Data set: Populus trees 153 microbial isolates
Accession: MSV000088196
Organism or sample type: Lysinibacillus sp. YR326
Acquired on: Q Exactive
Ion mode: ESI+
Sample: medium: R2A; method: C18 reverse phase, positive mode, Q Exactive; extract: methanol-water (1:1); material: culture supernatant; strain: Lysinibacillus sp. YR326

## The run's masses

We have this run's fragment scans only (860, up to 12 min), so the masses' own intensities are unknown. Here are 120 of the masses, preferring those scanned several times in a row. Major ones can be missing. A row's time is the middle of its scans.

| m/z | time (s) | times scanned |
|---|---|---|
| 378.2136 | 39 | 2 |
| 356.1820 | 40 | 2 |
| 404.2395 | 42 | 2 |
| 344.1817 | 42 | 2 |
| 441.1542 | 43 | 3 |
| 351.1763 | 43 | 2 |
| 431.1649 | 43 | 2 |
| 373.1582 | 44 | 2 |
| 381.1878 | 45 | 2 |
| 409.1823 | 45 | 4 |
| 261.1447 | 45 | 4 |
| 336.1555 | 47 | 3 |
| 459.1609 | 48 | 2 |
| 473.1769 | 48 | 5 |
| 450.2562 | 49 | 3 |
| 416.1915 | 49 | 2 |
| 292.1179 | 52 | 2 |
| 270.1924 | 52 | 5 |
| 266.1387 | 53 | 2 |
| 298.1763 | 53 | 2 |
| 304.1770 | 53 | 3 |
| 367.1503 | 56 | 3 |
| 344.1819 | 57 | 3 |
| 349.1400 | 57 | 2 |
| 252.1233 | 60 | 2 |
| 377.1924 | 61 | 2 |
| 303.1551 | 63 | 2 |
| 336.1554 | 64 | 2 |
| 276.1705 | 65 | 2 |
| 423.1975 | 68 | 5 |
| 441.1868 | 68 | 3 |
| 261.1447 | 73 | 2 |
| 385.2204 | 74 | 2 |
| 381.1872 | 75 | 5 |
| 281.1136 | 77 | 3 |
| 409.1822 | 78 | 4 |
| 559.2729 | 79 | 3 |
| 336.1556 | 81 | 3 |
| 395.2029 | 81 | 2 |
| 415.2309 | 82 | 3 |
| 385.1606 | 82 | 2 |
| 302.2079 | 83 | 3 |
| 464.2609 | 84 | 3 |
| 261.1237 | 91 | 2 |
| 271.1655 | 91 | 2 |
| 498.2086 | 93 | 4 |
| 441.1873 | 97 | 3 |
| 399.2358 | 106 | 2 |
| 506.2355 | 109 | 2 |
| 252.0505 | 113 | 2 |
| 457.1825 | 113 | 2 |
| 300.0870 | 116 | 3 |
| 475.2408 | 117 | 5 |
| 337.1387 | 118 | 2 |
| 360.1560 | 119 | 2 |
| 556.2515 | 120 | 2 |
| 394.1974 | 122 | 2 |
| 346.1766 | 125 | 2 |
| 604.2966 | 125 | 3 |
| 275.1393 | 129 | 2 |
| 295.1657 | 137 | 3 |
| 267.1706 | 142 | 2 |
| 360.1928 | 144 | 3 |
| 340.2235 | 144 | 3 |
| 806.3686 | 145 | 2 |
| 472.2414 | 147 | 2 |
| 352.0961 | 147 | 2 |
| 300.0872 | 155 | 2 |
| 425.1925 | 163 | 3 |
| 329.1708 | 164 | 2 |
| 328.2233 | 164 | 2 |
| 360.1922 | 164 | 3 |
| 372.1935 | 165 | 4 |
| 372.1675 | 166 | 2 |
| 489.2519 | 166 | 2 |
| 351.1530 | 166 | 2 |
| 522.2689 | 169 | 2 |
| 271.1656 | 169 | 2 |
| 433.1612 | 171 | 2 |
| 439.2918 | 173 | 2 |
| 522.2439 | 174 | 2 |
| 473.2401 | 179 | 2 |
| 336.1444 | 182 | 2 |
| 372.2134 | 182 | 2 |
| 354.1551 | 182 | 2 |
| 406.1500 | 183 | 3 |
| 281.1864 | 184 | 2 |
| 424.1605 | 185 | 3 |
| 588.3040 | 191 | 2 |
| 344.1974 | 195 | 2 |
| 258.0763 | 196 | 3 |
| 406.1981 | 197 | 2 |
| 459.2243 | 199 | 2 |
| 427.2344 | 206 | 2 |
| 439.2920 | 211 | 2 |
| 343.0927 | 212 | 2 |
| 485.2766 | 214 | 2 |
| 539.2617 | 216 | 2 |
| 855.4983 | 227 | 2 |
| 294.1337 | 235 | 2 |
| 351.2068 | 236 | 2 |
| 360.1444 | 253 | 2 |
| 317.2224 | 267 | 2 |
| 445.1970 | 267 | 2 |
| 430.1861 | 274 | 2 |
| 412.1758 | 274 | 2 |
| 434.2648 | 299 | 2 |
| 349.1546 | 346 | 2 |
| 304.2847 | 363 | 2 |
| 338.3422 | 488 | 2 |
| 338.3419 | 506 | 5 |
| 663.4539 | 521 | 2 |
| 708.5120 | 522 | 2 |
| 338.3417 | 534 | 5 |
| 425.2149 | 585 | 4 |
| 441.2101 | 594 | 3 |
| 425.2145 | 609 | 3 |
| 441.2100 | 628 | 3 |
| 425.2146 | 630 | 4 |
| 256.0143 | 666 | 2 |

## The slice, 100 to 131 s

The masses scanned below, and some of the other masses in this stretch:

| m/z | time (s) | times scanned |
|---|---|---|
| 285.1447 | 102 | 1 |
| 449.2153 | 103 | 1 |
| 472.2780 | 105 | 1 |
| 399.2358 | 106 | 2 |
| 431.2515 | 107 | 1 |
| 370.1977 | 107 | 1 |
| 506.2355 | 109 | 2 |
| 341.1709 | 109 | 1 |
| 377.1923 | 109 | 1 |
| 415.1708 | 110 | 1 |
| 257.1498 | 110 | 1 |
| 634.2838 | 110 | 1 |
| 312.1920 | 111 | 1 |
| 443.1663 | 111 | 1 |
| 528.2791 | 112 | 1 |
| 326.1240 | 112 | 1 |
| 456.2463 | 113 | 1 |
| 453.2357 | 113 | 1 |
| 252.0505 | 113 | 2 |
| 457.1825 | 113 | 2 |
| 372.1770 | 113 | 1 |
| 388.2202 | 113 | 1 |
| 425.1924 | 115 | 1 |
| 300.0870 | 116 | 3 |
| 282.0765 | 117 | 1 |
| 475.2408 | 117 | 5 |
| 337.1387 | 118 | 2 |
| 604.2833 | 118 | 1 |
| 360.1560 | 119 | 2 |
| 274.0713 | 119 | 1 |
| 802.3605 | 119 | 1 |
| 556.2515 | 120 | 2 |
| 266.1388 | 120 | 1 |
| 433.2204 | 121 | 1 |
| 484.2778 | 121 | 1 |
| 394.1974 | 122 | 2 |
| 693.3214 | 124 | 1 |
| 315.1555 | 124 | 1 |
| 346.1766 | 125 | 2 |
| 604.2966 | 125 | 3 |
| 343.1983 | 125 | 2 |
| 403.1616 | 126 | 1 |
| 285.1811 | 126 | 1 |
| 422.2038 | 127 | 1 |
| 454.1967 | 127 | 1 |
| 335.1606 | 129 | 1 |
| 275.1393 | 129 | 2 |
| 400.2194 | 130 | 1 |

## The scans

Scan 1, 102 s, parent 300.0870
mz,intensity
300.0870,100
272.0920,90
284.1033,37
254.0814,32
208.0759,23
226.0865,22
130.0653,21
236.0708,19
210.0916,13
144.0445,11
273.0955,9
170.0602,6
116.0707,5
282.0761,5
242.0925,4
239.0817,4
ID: Ion C16H14NO5+, likely [M+H]+ of C16H13NO5; structure open.
Peak assignments: 300.0870 = precursor | 282.0761 = C16H12NO4+ (H2O lost) | 272.0920 = C15H14NO4+ (CO lost) | 254.0814 = C15H12NO3+ (CH2O2 lost) | 236.0708 = C15H10NO2+ (CH2O2 + H2O lost) | 226.0865 = C14H12NO2+ (C2H2O3 lost) | 210.0916 = C14H12NO+ (C2H2O4 lost) | 208.0759 = C14H10NO+ (C2H4O4 lost) | 170.0602 = C11H8NO+ (C5H6O4 lost) | 144.0445 = C9H6NO+ (C7H8O4 lost) | 130.0653 = C9H8N+ (C7H6O5 lost)

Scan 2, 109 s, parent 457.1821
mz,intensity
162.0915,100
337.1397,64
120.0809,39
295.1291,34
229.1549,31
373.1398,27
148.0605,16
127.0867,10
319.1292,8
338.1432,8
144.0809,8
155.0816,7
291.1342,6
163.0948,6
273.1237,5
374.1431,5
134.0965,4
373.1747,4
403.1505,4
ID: Ion C20H29N2O10+, likely [M+H]+ of C20H28N2O10; structure open.
Peak assignments: 403.1505 = C20H23N2O7+ (3 H2O lost) | 373.1398 = C19H21N2O6+ | 337.1397 = C16H21N2O6+ (C4H8O4 lost) | 319.1292 = C16H19N2O5+ (C4H10O5 lost) | 295.1291 = C14H19N2O5+ (C6H10O5 lost) | 291.1342 = C15H19N2O4+ (C5H10O6 lost) | 273.1237 = C15H17N2O3+ (C5H12O7 lost) | 229.1549 = C11H21N2O3+ | 162.0915 = C10H12NO+ | 155.0816 = C7H11N2O2+ | 148.0605 = C5H10NO4+ | 144.0809 = C10H10N+ | 134.0965 = C9H12N+ | 127.0867 = C6H11N2O+

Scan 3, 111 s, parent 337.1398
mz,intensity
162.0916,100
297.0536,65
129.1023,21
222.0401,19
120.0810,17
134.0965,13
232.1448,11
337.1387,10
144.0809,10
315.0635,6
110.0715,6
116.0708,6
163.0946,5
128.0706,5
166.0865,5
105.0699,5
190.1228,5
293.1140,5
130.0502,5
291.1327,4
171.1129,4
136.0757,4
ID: Ion C16H21N2O6+, likely [M+H]+ of C16H20N2O6; structure open. Class: Carboxylic acids and derivatives.
Peak assignments: 337.1387 = precursor | 293.1140 = C14H17N2O5+ (C2H4O lost) | 222.0401 = C10H8NO5+ (C6H13NO lost) | 190.1228 = C12H16NO+ (C4H5NO5 lost) | 171.1129 = C8H15N2O2+ (C8H6O4 lost) | 166.0865 = C9H12NO2+ (C7H9NO4 lost) | 162.0916 = C10H12NO+ (C6H9NO5 lost) | 144.0809 = C10H10N+ (C6H11NO6 lost) | 136.0757 = C8H10NO+ | 134.0965 = C9H12N+ | 130.0502 = C5H8NO3+ | 129.1023 = C6H13N2O+ | 128.0706 = C6H10NO2+ | 116.0708 = C5H10NO2+ | 105.0699 = C8H9+

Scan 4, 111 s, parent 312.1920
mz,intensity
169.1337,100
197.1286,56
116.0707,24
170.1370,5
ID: [M+H]+ of C15H25N3O4; a weak lead is Pro-Val-Pro, CC(C)C(NC(=O)C1CCCN1)C(=O)N1CCCC1C(=O)O or something close to it.
Peak assignments: 197.1286 = C10H17N2O2+ (C5H9NO2 lost) | 169.1337 = C9H17N2O+ (C6H9NO3 lost) | 116.0707 = C5H10NO2+ (C10H16N2O2 lost)
Ranked candidates for C15H25N3O4 [M+H]+: Pro-Val-Pro, CC(C)C(NC(=O)C1CCCN1)C(=O)N1CCCC1C(=O)O: 0.30 | Val-pro-pro, CC(C)C(N)C(=O)N1CCCC1C(=O)N1CCCC1C(=O)O: 0.11 | none of these: 0.59

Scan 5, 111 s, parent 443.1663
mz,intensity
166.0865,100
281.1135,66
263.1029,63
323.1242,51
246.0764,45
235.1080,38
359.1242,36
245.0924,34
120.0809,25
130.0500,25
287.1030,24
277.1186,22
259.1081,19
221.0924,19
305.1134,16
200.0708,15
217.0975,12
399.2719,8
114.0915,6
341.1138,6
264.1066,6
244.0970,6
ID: Ion C19H27N2O10+, likely [M+H]+ of C19H26N2O10; structure open.
Peak assignments: 359.1242 = C18H19N2O6+ | 341.1138 = C18H17N2O5+ | 323.1242 = C15H19N2O6+ (C4H8O4 lost) | 305.1134 = C15H17N2O5+ (C4H10O5 lost) | 281.1135 = C13H17N2O5+ (C6H10O5 lost) | 277.1186 = C14H17N2O4+ (C5H10O6 lost) | 263.1029 = C13H15N2O4+ (C6H12O6 lost) | 259.1081 = C14H15N2O3+ (C5H12O7 lost) | 246.0764 = C13H12NO4+ (C6H15NO6 lost) | 245.0924 = C13H13N2O3+ (C6H14O7 lost) | 244.0970 = C14H14NO3+ (C5H13NO7 lost) | 235.1080 = C12H15N2O3+ | 221.0924 = C11H13N2O3+ | 217.0975 = C12H13N2O2+ | 200.0708 = C12H10NO2+ | 166.0865 = C9H12NO2+ | 130.0500 = C5H8NO3+ | 114.0915 = C6H12NO+

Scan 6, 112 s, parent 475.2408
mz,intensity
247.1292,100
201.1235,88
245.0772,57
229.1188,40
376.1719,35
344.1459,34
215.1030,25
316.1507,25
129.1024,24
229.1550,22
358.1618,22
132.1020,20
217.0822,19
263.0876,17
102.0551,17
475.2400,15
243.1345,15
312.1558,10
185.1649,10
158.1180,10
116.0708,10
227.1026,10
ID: Ion C20H35N4O9+, likely [M+H]+ of C20H34N4O9; structure open. A better scan would help confirm this.
Peak assignments: 475.2400 = precursor | 376.1719 = C15H26N3O8+ (C5H9NO lost) | 358.1618 = C15H24N3O7+ (C5H11NO2 lost) | 344.1459 = C14H22N3O7+ (C6H13NO2 lost) | 316.1507 = C13H22N3O6+ (C7H13NO3 lost) | 312.1558 = C14H22N3O5+ (C6H13NO4 lost) | 263.0876 = C9H15N2O7+ | 247.1292 = C10H19N2O5+ | 245.0772 = C9H13N2O6+ | 243.1345 = C11H19N2O4+ | 229.1550 = C11H21N2O3+ | 229.1188 = C10H17N2O4+ | 227.1026 = C10H15N2O4+ | 217.0822 = C8H13N2O5+ | 215.1030 = C9H15N2O4+ | 201.1235 = C9H17N2O3+ | 185.1649 = C10H21N2O+ | 158.1180 = C8H16NO2+ | 132.1020 = C6H14NO2+ | 129.1024 = C6H13N2O+ | 116.0708 = C5H10NO2+ | 102.0551 = C4H8NO2+

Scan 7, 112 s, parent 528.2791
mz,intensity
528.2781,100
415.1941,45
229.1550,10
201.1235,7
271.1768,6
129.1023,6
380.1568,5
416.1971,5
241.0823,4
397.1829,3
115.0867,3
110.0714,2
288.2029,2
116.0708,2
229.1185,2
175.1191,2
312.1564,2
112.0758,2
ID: Ion C22H38N7O8+, likely [M+H]+ of C22H37N7O8; structure open.
Peak assignments: 528.2781 = precursor | 415.1941 = C16H27N6O7+ (C6H11NO lost) | 397.1829 = C16H25N6O6+ (C6H13NO2 lost) | 380.1568 = C16H22N5O6+ (C6H16N2O2 lost) | 312.1564 = C14H22N3O5+ | 288.2029 = C12H26N5O3+ | 271.1768 = C12H23N4O3+ | 241.0823 = C10H13N2O5+ | 229.1550 = C11H21N2O3+ | 229.1185 = C10H17N2O4+ | 201.1235 = C9H17N2O3+ | 175.1191 = C6H15N4O2+ | 129.1023 = C6H13N2O+ | 116.0708 = C5H10NO2+ | 115.0867 = C5H11N2O+ | 112.0758 = C6H10NO+ | 110.0714 = C5H8N3+

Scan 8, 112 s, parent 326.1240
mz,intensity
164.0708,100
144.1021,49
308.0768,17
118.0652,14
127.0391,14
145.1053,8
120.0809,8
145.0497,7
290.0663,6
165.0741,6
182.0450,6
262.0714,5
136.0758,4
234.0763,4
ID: Ion C15H20NO7+, likely [M+H]+ of C15H19NO7; structure open.
Peak assignments: 262.0714 = C13H12NO5+ | 234.0763 = C12H12NO4+ (C3H8O3 lost) | 182.0450 = C8H8NO4+ (C7H12O3 lost) | 164.0708 = C9H10NO2+ (C6H10O5 lost) | 145.0497 = C6H9O4+ (C9H11NO3 lost) | 144.1021 = C7H14NO2+ (C8H6O5 lost) | 136.0758 = C8H10NO+ (C7H10O6 lost) | 127.0391 = C6H7O3+ (C9H13NO4 lost) | 118.0652 = C8H8N+

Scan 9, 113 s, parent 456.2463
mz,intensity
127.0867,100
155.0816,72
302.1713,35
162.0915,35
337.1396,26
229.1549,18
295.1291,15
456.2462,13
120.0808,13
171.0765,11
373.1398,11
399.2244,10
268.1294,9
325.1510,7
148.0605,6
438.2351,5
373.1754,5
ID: Ion C20H34N5O7+, likely [M+H]+ of C20H33N5O7; structure open. A better scan would help confirm this.
Peak assignments: 456.2462 = precursor | 438.2351 = C20H32N5O6+ (H2O lost) | 399.2244 = C18H31N4O6+ (C2H3NO lost) | 337.1396 = C16H21N2O6+ (C4H13N3O lost) | 325.1510 = C14H21N4O5+ (C6H13NO2 lost) | 302.1713 = C13H24N3O5+ (C7H10N2O2 lost) | 295.1291 = C14H19N2O5+ (C6H15N3O2 lost) | 268.1294 = C12H18N3O4+ (C8H16N2O3 lost) | 229.1549 = C11H21N2O3+ | 171.0765 = C7H11N2O3+ | 162.0915 = C10H12NO+ | 155.0816 = C7H11N2O2+ | 148.0605 = C5H10NO4+ | 127.0867 = C6H11N2O+

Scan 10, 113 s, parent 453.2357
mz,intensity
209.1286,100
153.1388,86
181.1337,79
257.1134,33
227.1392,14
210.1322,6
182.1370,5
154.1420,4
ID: Ion C21H33N4O7+, likely [M+H]+ of C21H32N4O7; structure open.
Peak assignments: 257.1134 = C11H17N2O5+ (C10H16N2O2 lost) | 227.1392 = C11H19N2O3+ | 209.1286 = C11H17N2O2+ | 181.1337 = C10H17N2O+ | 153.1388 = C9H17N2+

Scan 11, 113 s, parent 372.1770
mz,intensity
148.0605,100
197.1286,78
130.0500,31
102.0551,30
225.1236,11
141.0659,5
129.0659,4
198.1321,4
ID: Ion C16H26N3O7+, likely [M+H]+ of C16H25N3O7; structure open. Class: Polypeptides.
Peak assignments: 225.1236 = C11H17N2O3+ (C5H9NO4 lost) | 197.1286 = C10H17N2O2+ (C6H9NO5 lost) | 148.0605 = C5H10NO4+ | 141.0659 = C6H9N2O2+ | 130.0500 = C5H8NO3+ | 129.0659 = C5H9N2O2+ | 102.0551 = C4H8NO2+
Ranked candidates: CC(C)CC(NC(=O)C1CCC(=O)N1)C(=O)NC(CCC(=O)O)C(=O)O as [M+H]+ (in silico): 0.15 | Glu-Leu-Glu, CC(C)CC(NC(=O)C(N)CCC(=O)O)C(=O)NC(CCC(=O)O)C(=O)O as [M+H-H2O]+: 0.10 | none of these: 0.75

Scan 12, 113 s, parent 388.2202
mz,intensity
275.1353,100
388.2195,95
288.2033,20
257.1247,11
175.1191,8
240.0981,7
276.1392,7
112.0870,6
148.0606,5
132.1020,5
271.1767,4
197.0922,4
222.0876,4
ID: Ion formula probably C16H30N5O6+. A better scan would help confirm this.
Peak assignments: 388.2195 = precursor | 288.2033 = C12H26N5O3+ (C4H4O3 lost) | 275.1353 = C10H19N4O5+ (C6H11NO lost) | 271.1767 = C12H23N4O3+ (C4H7NO3 lost) | 257.1247 = C10H17N4O4+ (C6H13NO2 lost) | 240.0981 = C10H14N3O4+ (C6H16N2O2 lost) | 197.0922 = C9H13N2O3+ (C7H17N3O3 lost) | 175.1191 = C6H15N4O2+ | 148.0606 = C5H10NO4+ | 132.1020 = C6H14NO2+ | 112.0870 = C5H10N3+

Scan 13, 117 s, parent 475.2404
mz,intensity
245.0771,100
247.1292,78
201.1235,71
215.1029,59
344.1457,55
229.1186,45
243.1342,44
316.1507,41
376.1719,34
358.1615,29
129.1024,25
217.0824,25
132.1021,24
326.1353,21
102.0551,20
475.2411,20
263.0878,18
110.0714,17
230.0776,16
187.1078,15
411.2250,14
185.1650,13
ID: Ion formula probably C20H35N4O9+.
Peak assignments: 475.2411 = precursor | 411.2250 = C19H31N4O6+ (CH2O2 + H2O lost) | 376.1719 = C15H26N3O8+ (C5H9NO lost) | 358.1615 = C15H24N3O7+ (C5H11NO2 lost) | 344.1457 = C14H22N3O7+ (C6H13NO2 lost) | 326.1353 = C14H20N3O6+ (C6H15NO3 lost) | 316.1507 = C13H22N3O6+ (C7H13NO3 lost) | 263.0878 = C9H15N2O7+ | 247.1292 = C10H19N2O5+ | 245.0771 = C9H13N2O6+ | 243.1342 = C11H19N2O4+ | 230.0776 = C8H12N3O5+ | 229.1186 = C10H17N2O4+ | 217.0824 = C8H13N2O5+ | 215.1029 = C9H15N2O4+ | 201.1235 = C9H17N2O3+ | 187.1078 = C8H15N2O3+ | 185.1650 = C10H21N2O+ | 132.1021 = C6H14NO2+ | 129.1024 = C6H13N2O+ | 110.0714 = C5H8N3+ | 102.0551 = C4H8NO2+

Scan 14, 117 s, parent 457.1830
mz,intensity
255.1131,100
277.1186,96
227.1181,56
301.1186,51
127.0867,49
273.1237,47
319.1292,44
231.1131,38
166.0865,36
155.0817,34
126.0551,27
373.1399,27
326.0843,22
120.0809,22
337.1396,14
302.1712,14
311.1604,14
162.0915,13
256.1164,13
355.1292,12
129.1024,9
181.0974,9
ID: Ion C20H29N2O10+, likely [M+H]+ of C20H28N2O10; structure open.
Peak assignments: 373.1399 = C19H21N2O6+ | 355.1292 = C19H19N2O5+ | 337.1396 = C16H21N2O6+ (C4H8O4 lost) | 319.1292 = C16H19N2O5+ (C4H10O5 lost) | 311.1604 = C15H23N2O5+ (C5H6O5 lost) | 277.1186 = C14H17N2O4+ (C6H12O6 lost) | 273.1237 = C15H17N2O3+ (C5H12O7 lost) | 231.1131 = C13H15N2O2+ | 227.1181 = C14H15N2O+ | 181.0974 = C9H13N2O2+ | 166.0865 = C9H12NO2+ | 162.0915 = C10H12NO+ | 155.0817 = C7H11N2O2+ | 129.1024 = C6H13N2O+ | 127.0867 = C6H11N2O+ | 126.0551 = C6H8NO2+

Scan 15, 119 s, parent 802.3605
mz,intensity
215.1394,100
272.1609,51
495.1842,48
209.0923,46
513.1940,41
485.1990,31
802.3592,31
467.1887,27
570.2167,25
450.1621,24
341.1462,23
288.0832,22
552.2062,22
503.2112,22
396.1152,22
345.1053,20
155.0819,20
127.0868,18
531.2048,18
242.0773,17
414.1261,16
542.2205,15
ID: Small ions: 155.0819 C7H11N2O2+, 127.0868 C6H11N2O+.

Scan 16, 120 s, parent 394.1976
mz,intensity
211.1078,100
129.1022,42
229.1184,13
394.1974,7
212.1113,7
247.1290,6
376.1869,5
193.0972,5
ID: Ion C19H28N3O6+, likely [M+H]+ of C19H27N3O6; structure open.
Peak assignments: 394.1974 = precursor | 376.1869 = C19H26N3O5+ (H2O lost) | 247.1290 = C10H19N2O5+ (C9H9NO lost) | 229.1184 = C10H17N2O4+ (C9H11NO2 lost) | 211.1078 = C10H15N2O3+ (C9H13NO3 lost) | 193.0972 = C10H13N2O2+ | 129.1022 = C6H13N2O+
Ranked candidates for C19H27N3O6 [M+H]+: NCCCCC(NC(=O)CCC(=O)O)C(=O)NC(Cc1ccccc1)C(=O)O (in silico): 0.21 | none of these: 0.79

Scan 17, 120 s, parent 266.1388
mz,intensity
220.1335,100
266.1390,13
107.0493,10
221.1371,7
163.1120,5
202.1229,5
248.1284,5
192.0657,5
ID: Ion formula C14H20NO4+; adduct and structure open. Class: Organooxygen compounds.
Peak assignments: 266.1390 = precursor | 248.1284 = C14H18NO3+ (H2O lost) | 220.1335 = C13H18NO2+ (CH2O2 lost) | 202.1229 = C13H16NO+ (CH2O2 + H2O lost) | 192.0657 = C10H10NO3+ (C4H10O lost) | 163.1120 = C11H15O+ (C3H5NO3 lost) | 107.0493 = C7H7O+ (C7H13NO3 lost)

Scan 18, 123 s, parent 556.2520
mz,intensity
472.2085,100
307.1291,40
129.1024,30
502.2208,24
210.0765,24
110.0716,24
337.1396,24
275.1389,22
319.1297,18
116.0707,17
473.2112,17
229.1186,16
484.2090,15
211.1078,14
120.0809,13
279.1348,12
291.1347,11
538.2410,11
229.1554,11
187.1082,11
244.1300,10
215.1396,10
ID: Losses from the precursor: H2O to 538.2410, 3 H2O to 502.2208. Small ions: 129.1024 C6H13N2O+, 116.0707 C5H10NO2+, 110.0716 C5H8N3+. Ranked ion formulas (unconfirmed): C26H34N7O7+ 0.22.

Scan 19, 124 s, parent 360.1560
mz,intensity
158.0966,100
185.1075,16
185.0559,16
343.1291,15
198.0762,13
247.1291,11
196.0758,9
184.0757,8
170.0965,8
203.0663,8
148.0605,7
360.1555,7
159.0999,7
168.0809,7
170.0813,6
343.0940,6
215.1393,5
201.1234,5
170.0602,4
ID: Ion C18H22N3O5+, likely [M+H]+ of C18H21N3O5; structure open.
Peak assignments: 360.1555 = precursor | 343.1291 = C18H19N2O5+ (NH3 lost) | 203.0663 = C7H11N2O5+ (C11H11N lost) | 201.1234 = C9H17N2O3+ (C9H5NO2 lost) | 198.0762 = C9H12NO4+ (C9H10N2O lost) | 196.0758 = C13H10NO+ (C5H12N2O4 lost) | 185.1075 = C12H13N2+ (C6H9NO5 lost) | 185.0559 = C7H9N2O4+ (C11H13NO lost) | 184.0757 = C12H10NO+ (C6H12N2O4 lost) | 170.0965 = C12H12N+ (C6H10N2O5 lost) | 170.0813 = C8H12NO3+ (C10H10N2O2 lost) | 170.0602 = C11H8NO+ (C7H14N2O4 lost) | 168.0809 = C12H10N+ (C6H12N2O5 lost) | 158.0966 = C11H12N+ | 148.0605 = C5H10NO4+
Ranked candidates for C18H21N3O5 [M+H]+: CC1NC(C(=O)NC(CCC(=O)O)C(=O)O)Cc2c1[nH]c1ccccc21 (in silico): 0.14 | none of these: 0.86

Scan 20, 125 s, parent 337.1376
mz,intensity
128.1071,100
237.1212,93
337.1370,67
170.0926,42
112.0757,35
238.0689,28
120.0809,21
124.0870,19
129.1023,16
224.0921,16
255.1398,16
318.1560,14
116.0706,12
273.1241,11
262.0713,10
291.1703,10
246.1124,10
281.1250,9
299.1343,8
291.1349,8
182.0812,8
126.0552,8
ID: Ion C14H22N2NaO6+, likely [M+Na]+ of C14H22N2O6; structure open. Another ion of the same compound would help confirm this.
Peak assignments: 337.1370 = precursor | 246.1124 = C14H16NO3+ | 238.0689 = C9H13NNaO5+ (C5H9NO lost) | 237.1212 = C10H18N2NaO3+ (C4H4O3 lost) | 224.0921 = C11H14NO4+ (C3H8NNaO2 lost) | 182.0812 = C9H12NO3+ (C5H10NNaO3 lost) | 129.1023 = C6H13N2O+ | 128.1071 = C7H14NO+ | 126.0552 = C6H8NO2+ | 116.0706 = C5H10NO2+ | 112.0757 = C6H10NO+

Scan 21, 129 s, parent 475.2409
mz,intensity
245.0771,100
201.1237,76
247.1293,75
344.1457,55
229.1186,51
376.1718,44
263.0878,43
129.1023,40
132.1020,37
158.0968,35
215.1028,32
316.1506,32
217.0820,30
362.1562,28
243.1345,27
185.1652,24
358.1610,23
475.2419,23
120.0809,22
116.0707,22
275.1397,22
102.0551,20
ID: Ion C20H35N4O9+, likely [M+H]+ of C20H34N4O9; structure open.
Peak assignments: 475.2419 = precursor | 376.1718 = C15H26N3O8+ (C5H9NO lost) | 362.1562 = C14H24N3O8+ (C6H11NO lost) | 358.1610 = C15H24N3O7+ (C5H11NO2 lost) | 344.1457 = C14H22N3O7+ (C6H13NO2 lost) | 316.1506 = C13H22N3O6+ (C7H13NO3 lost) | 263.0878 = C9H15N2O7+ | 247.1293 = C10H19N2O5+ | 245.0771 = C9H13N2O6+ | 243.1345 = C11H19N2O4+ | 229.1186 = C10H17N2O4+ | 217.0820 = C8H13N2O5+ | 215.1028 = C9H15N2O4+ | 201.1237 = C9H17N2O3+ | 185.1652 = C10H21N2O+ | 158.0968 = C11H12N+ | 132.1020 = C6H14NO2+ | 129.1023 = C6H13N2O+ | 116.0707 = C5H10NO2+ | 102.0551 = C4H8NO2+

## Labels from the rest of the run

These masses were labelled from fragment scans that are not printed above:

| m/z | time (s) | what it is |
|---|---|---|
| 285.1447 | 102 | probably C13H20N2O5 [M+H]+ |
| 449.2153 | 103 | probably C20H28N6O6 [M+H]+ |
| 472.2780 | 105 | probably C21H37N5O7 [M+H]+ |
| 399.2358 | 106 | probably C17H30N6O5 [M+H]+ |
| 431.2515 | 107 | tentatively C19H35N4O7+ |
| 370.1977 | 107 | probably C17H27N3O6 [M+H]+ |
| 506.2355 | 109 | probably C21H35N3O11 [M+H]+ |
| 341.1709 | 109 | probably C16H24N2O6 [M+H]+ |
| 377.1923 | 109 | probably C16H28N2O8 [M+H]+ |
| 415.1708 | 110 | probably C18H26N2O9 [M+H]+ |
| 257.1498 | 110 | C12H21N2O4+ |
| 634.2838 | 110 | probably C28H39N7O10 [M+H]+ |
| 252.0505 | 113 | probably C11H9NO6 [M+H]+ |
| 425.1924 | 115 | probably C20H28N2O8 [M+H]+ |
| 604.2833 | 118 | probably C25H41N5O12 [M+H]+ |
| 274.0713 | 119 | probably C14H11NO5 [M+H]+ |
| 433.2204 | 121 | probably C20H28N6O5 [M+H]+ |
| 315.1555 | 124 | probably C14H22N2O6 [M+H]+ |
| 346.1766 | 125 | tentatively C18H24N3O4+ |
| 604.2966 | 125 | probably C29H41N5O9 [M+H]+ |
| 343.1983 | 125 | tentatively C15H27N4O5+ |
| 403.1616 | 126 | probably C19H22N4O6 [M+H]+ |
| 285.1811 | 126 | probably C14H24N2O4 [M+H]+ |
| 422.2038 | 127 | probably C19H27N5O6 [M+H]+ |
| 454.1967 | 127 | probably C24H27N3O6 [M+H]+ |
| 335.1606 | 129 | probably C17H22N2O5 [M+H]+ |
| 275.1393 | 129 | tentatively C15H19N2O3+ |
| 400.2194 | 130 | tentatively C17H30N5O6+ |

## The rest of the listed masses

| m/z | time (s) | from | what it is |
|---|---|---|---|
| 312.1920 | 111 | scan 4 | tentatively Pro-Val-Pro or an isomer, C15H25N3O4 [M+H]+ |
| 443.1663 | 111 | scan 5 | probably C19H26N2O10 [M+H]+ |
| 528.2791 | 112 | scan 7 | probably C22H37N7O8 [M+H]+ |
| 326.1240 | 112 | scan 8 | probably C15H19NO7 [M+H]+ |
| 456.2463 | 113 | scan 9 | probably C20H33N5O7 [M+H]+ |
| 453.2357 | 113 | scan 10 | probably C21H32N4O7 [M+H]+ |
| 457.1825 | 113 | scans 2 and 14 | probably C20H28N2O10 [M+H]+ |
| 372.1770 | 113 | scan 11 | probably C16H25N3O7 [M+H]+ |
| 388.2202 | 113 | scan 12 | tentatively C16H30N5O6+ |
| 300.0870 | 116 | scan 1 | probably C16H13NO5 [M+H]+ |
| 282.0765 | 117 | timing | probably [M+H-H2O]+ of the molecule that gives 300.0870 (C16H13NO5) |
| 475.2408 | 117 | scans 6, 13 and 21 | probably C20H34N4O9 [M+H]+ |
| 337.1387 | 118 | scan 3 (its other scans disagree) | probably C16H20N2O6 [M+H]+ |
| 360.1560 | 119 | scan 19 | probably C18H21N3O5 [M+H]+ |
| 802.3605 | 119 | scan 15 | no label |
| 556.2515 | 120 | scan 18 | no label |
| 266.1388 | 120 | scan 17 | C14H20NO4+ |
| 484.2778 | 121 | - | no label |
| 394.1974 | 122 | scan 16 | probably C19H27N3O6 [M+H]+ |
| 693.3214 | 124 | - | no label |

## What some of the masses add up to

- At 116 s, 2 masses probably come from one molecule, C16H13NO5: 300.0870 [M+H]+ and 282.0765 [M+H-H2O]+.